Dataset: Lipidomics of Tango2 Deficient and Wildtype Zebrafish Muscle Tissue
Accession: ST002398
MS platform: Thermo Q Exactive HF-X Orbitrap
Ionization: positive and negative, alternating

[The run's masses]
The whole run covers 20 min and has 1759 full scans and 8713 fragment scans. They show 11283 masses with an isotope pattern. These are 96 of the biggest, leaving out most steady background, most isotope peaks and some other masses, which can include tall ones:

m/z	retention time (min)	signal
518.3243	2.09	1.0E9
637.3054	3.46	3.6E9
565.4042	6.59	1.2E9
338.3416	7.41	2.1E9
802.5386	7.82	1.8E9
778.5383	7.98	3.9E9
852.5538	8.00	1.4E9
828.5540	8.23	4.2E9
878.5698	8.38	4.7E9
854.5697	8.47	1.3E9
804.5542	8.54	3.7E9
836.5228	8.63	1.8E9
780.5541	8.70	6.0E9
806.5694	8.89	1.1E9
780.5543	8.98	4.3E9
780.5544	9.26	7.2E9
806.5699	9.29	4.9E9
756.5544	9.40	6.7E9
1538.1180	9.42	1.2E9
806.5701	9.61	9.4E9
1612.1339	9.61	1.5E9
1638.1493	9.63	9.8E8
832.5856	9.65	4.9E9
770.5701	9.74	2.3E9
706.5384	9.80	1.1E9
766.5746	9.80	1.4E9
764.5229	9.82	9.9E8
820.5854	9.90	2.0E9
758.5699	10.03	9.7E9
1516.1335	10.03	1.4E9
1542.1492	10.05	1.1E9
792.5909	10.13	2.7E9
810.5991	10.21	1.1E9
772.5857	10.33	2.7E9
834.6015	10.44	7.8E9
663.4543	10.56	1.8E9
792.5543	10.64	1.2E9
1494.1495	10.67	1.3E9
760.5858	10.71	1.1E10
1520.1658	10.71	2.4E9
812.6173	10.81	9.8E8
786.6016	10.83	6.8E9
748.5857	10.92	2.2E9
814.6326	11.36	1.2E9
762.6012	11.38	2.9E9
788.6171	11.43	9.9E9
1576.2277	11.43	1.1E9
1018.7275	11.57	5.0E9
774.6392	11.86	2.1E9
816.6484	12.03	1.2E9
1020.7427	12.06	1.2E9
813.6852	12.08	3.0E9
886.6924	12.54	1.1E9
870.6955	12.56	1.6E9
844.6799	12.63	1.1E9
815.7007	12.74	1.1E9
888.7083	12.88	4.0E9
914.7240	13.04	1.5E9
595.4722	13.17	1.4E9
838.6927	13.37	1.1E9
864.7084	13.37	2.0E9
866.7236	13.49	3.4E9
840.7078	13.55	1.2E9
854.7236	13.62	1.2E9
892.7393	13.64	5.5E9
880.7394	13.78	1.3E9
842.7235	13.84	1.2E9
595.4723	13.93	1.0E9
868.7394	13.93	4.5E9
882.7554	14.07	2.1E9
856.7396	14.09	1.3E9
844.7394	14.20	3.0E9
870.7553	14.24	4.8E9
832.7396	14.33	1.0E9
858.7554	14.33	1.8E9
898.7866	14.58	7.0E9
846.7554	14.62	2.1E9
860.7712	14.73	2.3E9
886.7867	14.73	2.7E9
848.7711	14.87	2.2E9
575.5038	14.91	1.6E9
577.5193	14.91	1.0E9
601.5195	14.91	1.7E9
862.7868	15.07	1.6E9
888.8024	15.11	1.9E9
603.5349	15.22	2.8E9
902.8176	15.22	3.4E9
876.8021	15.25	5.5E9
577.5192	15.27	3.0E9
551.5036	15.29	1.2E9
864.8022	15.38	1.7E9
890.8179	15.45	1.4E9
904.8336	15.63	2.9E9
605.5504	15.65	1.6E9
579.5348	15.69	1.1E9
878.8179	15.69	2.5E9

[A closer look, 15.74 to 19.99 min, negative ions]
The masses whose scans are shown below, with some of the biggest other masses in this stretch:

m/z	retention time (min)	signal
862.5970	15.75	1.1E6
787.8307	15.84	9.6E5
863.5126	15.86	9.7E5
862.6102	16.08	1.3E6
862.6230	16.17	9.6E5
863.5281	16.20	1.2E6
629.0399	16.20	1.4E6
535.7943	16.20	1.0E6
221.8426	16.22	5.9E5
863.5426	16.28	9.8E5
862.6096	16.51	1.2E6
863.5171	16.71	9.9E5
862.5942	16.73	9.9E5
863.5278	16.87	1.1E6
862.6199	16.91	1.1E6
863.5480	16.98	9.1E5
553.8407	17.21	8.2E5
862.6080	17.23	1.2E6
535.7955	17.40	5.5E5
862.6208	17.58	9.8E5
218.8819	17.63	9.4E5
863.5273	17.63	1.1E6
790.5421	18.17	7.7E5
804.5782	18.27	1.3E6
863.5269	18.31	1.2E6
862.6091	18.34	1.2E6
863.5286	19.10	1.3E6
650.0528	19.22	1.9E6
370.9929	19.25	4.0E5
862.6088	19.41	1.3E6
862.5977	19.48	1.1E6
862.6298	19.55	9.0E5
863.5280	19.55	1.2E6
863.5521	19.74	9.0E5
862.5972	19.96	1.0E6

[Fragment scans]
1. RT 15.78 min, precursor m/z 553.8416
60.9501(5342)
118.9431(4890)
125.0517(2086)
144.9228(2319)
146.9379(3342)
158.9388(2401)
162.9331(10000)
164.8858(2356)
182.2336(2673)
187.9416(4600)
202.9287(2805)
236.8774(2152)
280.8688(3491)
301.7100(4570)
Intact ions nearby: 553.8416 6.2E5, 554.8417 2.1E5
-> Likely inorganic or metal-containing ion. Estimated probability 0.80.

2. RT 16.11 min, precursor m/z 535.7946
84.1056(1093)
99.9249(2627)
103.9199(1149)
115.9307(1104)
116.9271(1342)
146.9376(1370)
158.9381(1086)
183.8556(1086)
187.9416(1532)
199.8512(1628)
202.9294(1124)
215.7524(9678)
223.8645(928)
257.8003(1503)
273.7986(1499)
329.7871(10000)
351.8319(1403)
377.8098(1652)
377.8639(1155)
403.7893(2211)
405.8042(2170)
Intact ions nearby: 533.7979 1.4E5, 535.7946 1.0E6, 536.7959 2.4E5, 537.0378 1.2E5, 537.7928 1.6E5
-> Likely inorganic or metal-containing ion. Estimated probability 0.65.

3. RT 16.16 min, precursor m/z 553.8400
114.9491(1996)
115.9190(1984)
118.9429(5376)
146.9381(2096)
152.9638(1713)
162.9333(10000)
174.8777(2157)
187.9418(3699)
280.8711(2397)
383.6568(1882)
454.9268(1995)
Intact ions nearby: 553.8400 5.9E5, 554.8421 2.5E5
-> Likely inorganic or metal-containing ion. Estimated probability 0.65.

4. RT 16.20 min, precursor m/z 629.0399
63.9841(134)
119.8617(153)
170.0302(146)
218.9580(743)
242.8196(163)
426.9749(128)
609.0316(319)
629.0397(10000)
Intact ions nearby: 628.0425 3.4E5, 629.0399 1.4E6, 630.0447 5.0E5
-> Likely inorganic or metal-containing ion. Estimated probability 0.65.

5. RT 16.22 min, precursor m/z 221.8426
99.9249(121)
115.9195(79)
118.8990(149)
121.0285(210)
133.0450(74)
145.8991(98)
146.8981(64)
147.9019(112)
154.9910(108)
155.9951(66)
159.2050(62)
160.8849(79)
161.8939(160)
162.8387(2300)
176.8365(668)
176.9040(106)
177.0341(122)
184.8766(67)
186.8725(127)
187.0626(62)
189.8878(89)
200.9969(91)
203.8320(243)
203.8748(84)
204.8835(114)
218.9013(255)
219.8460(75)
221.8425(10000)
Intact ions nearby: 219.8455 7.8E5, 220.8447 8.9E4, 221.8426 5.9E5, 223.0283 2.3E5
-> Likely inorganic or metal-containing ion. Estimated probability 0.80.

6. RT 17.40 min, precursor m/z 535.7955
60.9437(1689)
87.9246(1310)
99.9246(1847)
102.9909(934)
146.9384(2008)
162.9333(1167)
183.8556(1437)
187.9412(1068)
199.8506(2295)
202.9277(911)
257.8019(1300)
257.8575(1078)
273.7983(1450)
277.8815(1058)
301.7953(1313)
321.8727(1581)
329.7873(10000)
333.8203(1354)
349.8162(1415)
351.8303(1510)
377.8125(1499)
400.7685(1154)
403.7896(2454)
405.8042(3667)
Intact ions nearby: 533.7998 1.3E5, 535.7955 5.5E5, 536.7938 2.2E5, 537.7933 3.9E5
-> Likely inorganic or metal-containing ion. Estimated probability 0.80.

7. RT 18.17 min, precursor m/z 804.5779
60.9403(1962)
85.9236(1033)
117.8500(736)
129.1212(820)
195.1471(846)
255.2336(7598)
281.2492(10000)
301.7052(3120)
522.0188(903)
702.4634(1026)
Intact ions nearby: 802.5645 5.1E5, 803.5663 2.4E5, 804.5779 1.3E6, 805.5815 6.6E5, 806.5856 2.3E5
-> Probably PC 34:1, C42H82NO8P, as [M+HCOO]-. A better scan would help confirm this. Estimated probability 0.85.
Peak formulas, by exact mass: 255.2336 C16H31O2-; 281.2492 C18H33O2-

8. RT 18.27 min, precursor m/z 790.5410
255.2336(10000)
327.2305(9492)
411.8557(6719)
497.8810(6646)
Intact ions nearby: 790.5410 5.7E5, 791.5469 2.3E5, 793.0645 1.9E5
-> Ion formula probably C45H77NO8P-.

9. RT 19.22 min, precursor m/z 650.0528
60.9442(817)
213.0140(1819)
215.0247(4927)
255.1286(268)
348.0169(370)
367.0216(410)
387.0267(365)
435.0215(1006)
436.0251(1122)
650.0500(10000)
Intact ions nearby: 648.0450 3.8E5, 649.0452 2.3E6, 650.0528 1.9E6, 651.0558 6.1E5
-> Tentative formulas, best first: C19H26NO20P2-, score 0.61. If right, neutral C19H27NO20P2, [M-H]-. Assuming C19H26NO20P2-: fragment formulas: 367.0216 C8H17O12P2-, 215.0247 C5H13O5P2-.

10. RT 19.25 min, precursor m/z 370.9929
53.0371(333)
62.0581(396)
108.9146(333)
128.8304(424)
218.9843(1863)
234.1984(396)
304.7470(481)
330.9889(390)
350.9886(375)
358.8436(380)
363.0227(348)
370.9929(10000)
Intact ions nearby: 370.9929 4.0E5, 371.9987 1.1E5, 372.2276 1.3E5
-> Likely inorganic or metal-containing ion. Estimated probability 0.65.

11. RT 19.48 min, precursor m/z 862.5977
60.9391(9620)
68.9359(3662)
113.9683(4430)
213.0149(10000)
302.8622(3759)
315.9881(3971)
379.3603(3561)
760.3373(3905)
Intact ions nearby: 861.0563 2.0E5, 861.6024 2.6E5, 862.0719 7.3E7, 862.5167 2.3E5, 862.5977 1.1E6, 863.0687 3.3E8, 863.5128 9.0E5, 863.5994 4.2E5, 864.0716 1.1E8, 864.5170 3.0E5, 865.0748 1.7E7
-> Ion formula probably C49H85NO9P-. The spectrum may be mixed.

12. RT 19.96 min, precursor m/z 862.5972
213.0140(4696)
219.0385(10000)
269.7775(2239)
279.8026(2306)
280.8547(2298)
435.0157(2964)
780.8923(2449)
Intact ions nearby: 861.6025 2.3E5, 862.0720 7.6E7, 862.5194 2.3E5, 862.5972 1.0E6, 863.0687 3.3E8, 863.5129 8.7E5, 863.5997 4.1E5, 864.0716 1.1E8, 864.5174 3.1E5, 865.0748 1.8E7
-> Ion formula probably C49H85NO9P-. The spectrum may be mixed.

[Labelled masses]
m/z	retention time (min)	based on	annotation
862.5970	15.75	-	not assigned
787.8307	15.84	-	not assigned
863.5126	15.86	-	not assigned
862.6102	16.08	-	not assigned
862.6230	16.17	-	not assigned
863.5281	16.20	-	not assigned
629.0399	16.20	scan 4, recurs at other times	probably an inorganic or metal-containing ion (perhaps background, or a peak's tail)
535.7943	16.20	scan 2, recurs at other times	probably an inorganic or metal-containing ion (perhaps background, or a peak's tail)
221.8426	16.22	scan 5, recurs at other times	probably an inorganic or metal-containing ion (perhaps background, or a peak's tail)
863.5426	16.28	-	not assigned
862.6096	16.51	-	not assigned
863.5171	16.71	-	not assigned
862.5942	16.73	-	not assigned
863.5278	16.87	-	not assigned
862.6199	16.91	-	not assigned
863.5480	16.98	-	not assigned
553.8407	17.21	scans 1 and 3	probably an inorganic or metal-containing ion
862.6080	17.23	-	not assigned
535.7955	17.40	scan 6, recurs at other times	probably an inorganic or metal-containing ion (perhaps background, or a peak's tail)
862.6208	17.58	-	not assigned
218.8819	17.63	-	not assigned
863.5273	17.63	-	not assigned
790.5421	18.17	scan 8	tentatively C45H77NO8P-
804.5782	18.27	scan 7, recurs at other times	likely PC 34:1, C42H82NO8P [M+HCOO]- (perhaps background, or a peak's tail)
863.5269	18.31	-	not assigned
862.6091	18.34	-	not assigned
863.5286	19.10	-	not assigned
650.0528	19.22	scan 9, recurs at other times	not assigned (perhaps background, or a peak's tail)
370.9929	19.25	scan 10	probably an inorganic or metal-containing ion
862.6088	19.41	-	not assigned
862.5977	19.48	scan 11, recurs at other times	tentatively C49H85NO9P- (the spectrum may be mixed) (perhaps background, or a peak's tail)
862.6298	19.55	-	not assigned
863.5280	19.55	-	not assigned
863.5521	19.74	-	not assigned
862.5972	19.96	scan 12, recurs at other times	tentatively C49H85NO9P- (the spectrum may be mixed) (perhaps background, or a peak's tail)